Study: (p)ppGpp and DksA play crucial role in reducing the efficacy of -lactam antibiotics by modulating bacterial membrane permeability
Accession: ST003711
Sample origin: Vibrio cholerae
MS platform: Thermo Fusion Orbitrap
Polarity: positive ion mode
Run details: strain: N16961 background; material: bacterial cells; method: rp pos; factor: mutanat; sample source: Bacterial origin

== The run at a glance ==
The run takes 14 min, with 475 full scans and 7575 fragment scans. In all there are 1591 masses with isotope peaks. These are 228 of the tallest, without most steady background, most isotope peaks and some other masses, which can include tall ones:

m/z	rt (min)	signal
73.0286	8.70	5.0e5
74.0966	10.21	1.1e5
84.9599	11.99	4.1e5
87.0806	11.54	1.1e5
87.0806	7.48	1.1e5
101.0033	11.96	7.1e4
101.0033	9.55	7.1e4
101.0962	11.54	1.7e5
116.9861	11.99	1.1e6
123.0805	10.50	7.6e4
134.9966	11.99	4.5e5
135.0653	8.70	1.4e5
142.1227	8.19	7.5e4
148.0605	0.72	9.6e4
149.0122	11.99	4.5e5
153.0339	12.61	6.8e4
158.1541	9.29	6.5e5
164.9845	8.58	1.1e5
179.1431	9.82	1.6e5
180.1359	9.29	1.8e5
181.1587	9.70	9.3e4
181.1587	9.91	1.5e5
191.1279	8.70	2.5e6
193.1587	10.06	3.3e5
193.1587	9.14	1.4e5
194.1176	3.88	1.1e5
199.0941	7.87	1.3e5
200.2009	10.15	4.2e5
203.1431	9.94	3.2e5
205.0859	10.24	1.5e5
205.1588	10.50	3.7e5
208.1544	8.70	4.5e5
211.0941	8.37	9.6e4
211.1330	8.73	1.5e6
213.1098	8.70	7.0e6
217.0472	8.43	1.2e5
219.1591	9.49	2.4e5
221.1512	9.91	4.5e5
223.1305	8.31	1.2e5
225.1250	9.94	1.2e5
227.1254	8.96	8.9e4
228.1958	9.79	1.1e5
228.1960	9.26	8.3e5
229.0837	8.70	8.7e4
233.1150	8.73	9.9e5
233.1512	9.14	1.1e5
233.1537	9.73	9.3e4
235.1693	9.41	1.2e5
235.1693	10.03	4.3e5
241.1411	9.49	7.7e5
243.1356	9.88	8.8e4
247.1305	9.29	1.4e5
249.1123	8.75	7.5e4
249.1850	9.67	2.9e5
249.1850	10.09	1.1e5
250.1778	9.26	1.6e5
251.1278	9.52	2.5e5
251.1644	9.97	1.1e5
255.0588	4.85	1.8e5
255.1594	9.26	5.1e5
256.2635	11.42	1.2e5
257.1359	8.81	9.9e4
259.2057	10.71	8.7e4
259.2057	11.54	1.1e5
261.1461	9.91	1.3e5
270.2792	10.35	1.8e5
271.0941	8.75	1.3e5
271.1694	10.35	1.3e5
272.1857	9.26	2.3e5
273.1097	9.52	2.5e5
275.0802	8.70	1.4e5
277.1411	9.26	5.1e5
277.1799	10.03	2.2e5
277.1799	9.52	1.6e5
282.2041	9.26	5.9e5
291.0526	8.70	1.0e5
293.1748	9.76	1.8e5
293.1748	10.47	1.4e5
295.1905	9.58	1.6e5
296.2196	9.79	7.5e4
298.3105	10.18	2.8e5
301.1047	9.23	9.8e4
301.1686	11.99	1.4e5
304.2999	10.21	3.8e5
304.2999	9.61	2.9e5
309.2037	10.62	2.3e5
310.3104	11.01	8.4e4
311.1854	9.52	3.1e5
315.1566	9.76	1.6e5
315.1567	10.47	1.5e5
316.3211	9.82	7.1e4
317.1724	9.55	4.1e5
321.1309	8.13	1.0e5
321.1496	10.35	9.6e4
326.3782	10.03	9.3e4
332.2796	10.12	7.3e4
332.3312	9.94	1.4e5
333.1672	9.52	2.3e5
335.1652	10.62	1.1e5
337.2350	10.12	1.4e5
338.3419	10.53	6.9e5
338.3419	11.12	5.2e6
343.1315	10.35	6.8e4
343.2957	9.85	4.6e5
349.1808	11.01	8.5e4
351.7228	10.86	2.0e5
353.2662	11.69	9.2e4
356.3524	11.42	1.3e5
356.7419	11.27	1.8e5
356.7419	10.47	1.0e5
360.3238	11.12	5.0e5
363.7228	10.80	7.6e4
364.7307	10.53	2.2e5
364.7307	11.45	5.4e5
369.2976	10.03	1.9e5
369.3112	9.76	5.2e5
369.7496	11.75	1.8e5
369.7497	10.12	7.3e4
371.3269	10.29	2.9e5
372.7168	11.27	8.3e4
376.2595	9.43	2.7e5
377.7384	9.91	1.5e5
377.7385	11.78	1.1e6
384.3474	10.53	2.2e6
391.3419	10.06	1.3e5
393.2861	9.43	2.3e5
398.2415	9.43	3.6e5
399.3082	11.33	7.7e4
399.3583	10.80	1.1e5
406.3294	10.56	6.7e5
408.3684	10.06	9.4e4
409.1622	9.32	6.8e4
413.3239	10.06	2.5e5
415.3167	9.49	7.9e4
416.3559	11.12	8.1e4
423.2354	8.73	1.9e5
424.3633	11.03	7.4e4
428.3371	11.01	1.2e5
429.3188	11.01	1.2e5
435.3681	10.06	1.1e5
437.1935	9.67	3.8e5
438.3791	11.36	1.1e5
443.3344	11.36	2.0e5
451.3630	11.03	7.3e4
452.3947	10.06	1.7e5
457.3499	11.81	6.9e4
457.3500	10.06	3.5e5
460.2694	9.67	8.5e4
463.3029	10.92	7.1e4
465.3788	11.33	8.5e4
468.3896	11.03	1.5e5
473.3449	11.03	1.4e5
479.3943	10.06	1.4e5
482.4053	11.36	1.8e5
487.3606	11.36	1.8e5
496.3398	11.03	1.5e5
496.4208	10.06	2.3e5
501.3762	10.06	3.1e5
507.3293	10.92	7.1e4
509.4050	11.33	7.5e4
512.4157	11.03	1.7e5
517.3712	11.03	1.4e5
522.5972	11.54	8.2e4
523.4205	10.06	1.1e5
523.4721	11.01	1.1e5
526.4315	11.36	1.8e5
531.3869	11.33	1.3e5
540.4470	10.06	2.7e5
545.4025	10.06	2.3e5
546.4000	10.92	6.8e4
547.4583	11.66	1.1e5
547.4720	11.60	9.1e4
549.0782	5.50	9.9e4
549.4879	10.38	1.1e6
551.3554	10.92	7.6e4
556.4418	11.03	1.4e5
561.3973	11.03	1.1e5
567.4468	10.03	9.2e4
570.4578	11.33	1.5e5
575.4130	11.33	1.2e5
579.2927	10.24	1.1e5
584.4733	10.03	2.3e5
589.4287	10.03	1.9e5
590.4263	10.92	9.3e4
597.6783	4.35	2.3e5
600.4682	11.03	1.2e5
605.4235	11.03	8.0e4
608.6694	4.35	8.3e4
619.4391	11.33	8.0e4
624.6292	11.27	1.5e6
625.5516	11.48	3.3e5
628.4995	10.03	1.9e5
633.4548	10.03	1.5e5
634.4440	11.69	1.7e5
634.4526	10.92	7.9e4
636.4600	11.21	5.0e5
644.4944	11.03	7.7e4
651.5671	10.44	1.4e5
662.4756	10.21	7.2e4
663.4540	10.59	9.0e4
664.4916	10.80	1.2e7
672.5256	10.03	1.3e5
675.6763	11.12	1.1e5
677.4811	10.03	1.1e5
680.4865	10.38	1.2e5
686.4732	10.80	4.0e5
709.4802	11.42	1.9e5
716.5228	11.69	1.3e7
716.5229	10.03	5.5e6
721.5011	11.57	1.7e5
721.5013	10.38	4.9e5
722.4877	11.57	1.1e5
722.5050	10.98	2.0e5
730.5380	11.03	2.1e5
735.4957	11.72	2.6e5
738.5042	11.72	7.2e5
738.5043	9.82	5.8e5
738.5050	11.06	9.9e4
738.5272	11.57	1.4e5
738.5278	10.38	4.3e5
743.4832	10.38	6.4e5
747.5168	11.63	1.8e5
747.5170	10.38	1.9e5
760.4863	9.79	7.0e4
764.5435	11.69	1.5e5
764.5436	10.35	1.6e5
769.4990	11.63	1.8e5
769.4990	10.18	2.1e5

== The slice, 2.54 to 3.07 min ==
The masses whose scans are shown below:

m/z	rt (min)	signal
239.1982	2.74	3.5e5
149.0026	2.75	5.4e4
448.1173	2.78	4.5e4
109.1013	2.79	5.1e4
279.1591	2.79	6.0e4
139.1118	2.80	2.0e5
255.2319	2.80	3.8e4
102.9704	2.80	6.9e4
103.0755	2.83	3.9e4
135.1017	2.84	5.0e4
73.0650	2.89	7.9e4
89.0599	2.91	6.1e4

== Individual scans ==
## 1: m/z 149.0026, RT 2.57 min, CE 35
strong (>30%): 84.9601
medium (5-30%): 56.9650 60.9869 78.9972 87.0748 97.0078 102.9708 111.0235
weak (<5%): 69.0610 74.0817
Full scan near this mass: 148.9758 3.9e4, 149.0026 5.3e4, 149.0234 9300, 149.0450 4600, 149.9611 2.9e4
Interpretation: Reads as calcium adduct ion (CaC5H5N2O+). The spectrum may be mixed.

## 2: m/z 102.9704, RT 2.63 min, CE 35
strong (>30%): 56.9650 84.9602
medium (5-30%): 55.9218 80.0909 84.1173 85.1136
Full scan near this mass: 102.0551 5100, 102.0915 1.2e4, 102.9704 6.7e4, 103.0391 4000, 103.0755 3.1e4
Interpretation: Reads as inorganic or metal-containing ion. This scan alone may not settle the call.

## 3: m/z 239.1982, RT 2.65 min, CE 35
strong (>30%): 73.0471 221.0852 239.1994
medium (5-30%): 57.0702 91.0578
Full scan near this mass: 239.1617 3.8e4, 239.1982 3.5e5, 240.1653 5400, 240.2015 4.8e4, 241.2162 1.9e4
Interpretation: Reads as siloxane background ion.

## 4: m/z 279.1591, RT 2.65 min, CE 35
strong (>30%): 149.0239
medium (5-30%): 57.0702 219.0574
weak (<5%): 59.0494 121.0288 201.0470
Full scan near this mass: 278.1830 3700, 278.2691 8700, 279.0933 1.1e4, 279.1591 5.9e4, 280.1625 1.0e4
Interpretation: [M+H]+ of C16H22O4; probably Dibutyl phthalate, CCCCOC(=O)c1ccccc1C(=O)OCCCC or a near isomer.
Peaks: 57.0702 C4H9+; 149.0239 C8H5O3+ (loss of C8H18O)

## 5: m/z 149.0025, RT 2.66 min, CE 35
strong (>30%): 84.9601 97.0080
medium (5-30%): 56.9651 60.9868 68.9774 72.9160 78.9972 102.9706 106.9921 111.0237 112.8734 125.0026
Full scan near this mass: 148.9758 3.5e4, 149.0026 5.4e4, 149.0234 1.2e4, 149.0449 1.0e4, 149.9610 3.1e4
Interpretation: Reads as calcium adduct ion (CaC5H5N2O+). The spectrum may be mixed.

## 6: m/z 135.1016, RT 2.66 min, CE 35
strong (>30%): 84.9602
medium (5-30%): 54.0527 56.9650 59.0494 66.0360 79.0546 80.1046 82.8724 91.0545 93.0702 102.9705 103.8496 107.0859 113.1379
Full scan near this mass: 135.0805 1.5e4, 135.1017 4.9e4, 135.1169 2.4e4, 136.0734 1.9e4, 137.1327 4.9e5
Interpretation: Tentative composition C6H15O3+. Much of the strong signal is not assigned to this ion. The spectrum may be mixed.

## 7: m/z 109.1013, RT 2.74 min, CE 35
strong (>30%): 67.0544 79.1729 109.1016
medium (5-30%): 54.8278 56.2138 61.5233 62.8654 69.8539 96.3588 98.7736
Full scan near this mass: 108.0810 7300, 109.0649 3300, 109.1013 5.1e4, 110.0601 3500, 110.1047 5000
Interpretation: The ion is C8H13+. This scan alone may not settle the call. Much of the strong signal is not assigned to this ion.

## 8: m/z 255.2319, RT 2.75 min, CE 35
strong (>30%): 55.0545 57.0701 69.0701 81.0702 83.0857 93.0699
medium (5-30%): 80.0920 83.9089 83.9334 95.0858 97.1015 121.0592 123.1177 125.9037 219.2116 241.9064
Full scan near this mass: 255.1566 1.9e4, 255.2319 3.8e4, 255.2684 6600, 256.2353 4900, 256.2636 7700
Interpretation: C16H31O2+; most likely C16H30O2 as [M+H]+. No structure assigned.
Peaks: 55.0545 C4H7+; 57.0701 C4H9+ (loss of C12H22O2); 69.0701 C5H9+ (loss of C11H22O2); 81.0702 C6H9+ (loss of C10H22O2); 83.0857 C6H11+ (loss of C10H20O2); 93.0699 C7H9+; 95.0858 C7H11+ (loss of C9H20O2); 97.1015 C7H13+ (loss of C9H18O2); 123.1177 C9H15+ (loss of C7H16O2); 219.2116 C16H27+ (loss of 2 H2O)

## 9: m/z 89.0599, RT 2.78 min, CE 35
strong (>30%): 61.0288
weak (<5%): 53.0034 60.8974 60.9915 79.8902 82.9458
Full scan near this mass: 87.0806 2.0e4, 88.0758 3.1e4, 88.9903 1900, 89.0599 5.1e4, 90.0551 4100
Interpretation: The ion is C4H9O2+.
Peaks: 61.0288 C2H5O2+ (loss of C2H4)
Chance of each structure for C4H8O2 [M+H]+: Ethyl acetate, CCOC(C)=O: 12%; Isopropyl formate, CC(C)OC=O: 3%; other: 85%

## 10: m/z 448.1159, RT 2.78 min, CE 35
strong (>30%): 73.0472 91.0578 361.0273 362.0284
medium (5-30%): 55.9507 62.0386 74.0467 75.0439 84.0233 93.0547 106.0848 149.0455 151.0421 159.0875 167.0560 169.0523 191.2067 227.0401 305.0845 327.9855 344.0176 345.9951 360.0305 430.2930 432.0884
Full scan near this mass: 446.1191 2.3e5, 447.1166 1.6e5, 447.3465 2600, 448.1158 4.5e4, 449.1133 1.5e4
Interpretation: Reads as metal adduct ion.

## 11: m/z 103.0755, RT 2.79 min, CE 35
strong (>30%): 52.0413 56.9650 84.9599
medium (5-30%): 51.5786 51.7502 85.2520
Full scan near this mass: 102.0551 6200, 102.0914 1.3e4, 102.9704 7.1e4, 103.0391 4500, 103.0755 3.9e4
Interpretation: C5H11O2+; most likely C5H10O2 as [M+H]+. No structure assigned. Much of the strong signal is not assigned to this ion. The spectrum may be mixed.

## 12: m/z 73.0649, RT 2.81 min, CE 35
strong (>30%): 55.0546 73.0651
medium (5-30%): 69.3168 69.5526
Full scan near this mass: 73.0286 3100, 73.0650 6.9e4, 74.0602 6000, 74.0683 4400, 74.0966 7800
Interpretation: The ion is C4H9O+. This scan alone may not settle the call.
Peaks: 55.0546 C4H7+ (loss of H2O); 73.0651 C4H9O+ (precursor)
Chance of each structure for C4H8O [M+H]+: 2-methylpropanal, CC(C)C=O: 13%; Butanone, CCC(C)=O: 6%; Butanal, CCCC=O: 3%; other: 78%

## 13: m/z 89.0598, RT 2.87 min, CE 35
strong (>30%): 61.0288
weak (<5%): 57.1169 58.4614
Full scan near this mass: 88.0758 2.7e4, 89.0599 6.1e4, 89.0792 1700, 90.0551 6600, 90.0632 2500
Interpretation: Tentatively Ethyl acetate, CCOC(C)=O (C4H8O2, [M+H]+). This scan alone may not settle the call.
Peaks: 61.0288 C2H5O2+ (loss of C2H4)
Chance of each structure for C4H8O2 [M+H]+: Ethyl acetate, CCOC(C)=O: 54%; Isopropyl formate, CC(C)OC=O: 9%; other: 37%

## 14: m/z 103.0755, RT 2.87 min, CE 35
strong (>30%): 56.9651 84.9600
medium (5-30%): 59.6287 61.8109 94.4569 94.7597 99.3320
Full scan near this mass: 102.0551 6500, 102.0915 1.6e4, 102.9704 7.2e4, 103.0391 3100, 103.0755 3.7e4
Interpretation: The ion is C5H11O2+. This scan alone may not settle the call. Much of the strong signal is not assigned to this ion. The spectrum may be mixed.

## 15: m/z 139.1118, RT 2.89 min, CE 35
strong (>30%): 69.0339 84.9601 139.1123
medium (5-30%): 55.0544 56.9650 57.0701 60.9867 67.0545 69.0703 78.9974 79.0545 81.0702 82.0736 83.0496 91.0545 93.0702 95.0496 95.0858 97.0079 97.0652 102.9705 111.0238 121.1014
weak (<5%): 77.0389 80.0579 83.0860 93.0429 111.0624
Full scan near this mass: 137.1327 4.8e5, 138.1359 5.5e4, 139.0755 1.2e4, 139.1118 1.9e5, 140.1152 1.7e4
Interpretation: C9H15O+; most likely C9H14O as [M+H]+. No structure assigned. Class: Organooxygen compounds.
Peaks: 55.0544 C4H7+ (loss of C5H8O); 57.0701 C4H9+ (loss of C5H6O); 67.0545 C5H7+ (loss of C4H8O); 69.0339 C4H5O+ (loss of C5H10); 69.0703 C5H9+ (loss of C4H6O); 79.0545 C6H7+ (loss of C3H8O); 81.0702 C6H9+ (loss of C3H6O); 83.0496 C5H7O+ (loss of C4H8); 83.0860 C6H11+ (loss of C3H4O); 91.0545 C7H7+; 93.0702 C7H9+ (loss of C2H6O); 95.0496 C6H7O+ (loss of C3H8); 95.0858 C7H11+ (loss of C2H4O); 97.0652 C6H9O+ (loss of C3H6); 121.1014 C9H13+ (loss of H2O); 139.1123 C9H15O+ (precursor)
Chance of each structure for C9H14O [M+H]+: Isophorone, CC1=CC(=O)CC(C)(C)C1: 49%; 3,4,5-trimethylcyclohex-2-en-1-one, CC1=CC(=O)CC(C)C1C: 9%; 3,5-dimethylcyclohept-2-en-1-one, CC1=CC(=O)CCC(C)C1: 5%; 5-ethyl-3-methylcyclohex-2-en-1-one, CCC1CC(=O)C=C(C)C1: 5%; other: 32%

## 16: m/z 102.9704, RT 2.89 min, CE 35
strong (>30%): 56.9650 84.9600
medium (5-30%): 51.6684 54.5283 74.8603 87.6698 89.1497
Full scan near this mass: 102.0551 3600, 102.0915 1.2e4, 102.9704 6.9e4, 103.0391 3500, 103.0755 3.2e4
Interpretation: Reads as inorganic or metal-containing ion.

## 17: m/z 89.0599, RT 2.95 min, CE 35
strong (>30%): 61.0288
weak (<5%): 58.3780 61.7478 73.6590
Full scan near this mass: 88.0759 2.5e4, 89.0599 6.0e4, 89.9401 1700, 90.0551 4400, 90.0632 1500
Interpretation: Tentatively Ethyl acetate, CCOC(C)=O (C4H8O2, [M+H]+). This scan alone may not settle the call.
Peaks: 61.0288 C2H5O2+ (loss of C2H4)
Chance of each structure for C4H8O2 [M+H]+: Ethyl acetate, CCOC(C)=O: 54%; Isopropyl formate, CC(C)OC=O: 7%; 1,3-Dioxane, C1COCOC1: 4%; other: 35%

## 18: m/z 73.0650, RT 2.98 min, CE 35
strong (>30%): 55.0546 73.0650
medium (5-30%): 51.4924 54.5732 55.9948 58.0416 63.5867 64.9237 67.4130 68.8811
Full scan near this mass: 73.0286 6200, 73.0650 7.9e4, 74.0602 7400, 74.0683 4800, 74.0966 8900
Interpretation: C4H9O+; most likely C4H8O as [M+H]+. No structure assigned.
Peaks: 55.0546 C4H7+ (loss of H2O); 73.0650 C4H9O+ (precursor)
Chance of each structure for C4H8O [M+H]+: 2-methylpropanal, CC(C)C=O: 37%; Butanone, CCC(C)=O: 17%; Butanal, CCCC=O: 8%; other: 38%

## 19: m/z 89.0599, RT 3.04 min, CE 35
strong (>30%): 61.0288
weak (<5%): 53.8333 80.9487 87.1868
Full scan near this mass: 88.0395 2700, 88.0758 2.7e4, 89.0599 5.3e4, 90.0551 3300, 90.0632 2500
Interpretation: Tentatively Ethyl acetate, CCOC(C)=O (C4H8O2, [M+H]+). This scan alone may not settle the call.
Peaks: 61.0288 C2H5O2+ (loss of C2H4)
Chance of each structure for C4H8O2 [M+H]+: Ethyl acetate, CCOC(C)=O: 54%; Isopropyl formate, CC(C)OC=O: 8%; other: 38%

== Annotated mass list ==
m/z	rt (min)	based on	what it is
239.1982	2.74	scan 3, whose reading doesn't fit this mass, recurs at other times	not assigned (perhaps background, or a peak's tail)
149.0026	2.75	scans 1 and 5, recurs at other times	probably a calcium adduct ion (perhaps background, or a peak's tail)
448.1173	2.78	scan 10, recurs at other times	probably a metal adduct ion (perhaps background, or a peak's tail)
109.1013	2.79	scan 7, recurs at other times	probably C8H13+ (the spectrum may be mixed) (perhaps background, or a peak's tail)
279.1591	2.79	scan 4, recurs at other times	likely Dibutyl phthalate or an isomer, C16H22O4 [M+H]+, usually a lab contaminant (perhaps background, or a peak's tail)
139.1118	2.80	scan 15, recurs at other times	probably C9H14O [M+H]+ (perhaps background, or a peak's tail)
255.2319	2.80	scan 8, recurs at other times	probably C16H30O2 [M+H]+ (perhaps background, or a peak's tail)
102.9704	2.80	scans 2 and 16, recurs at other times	probably an inorganic or metal-containing ion (perhaps background, or a peak's tail)
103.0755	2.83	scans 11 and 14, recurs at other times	probably C5H10O2 [M+H]+ (the spectrum may be mixed) (perhaps background, or a peak's tail)
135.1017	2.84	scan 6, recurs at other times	tentatively C6H15O3+ (the spectrum may be mixed) (perhaps background, or a peak's tail)
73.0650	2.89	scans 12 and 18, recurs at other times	probably C4H8O [M+H]+ (perhaps background, or a peak's tail)
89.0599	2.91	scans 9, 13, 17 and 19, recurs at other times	tentatively Ethyl acetate, C4H8O2 [M+H]+, usually a lab contaminant (perhaps background, or a peak's tail)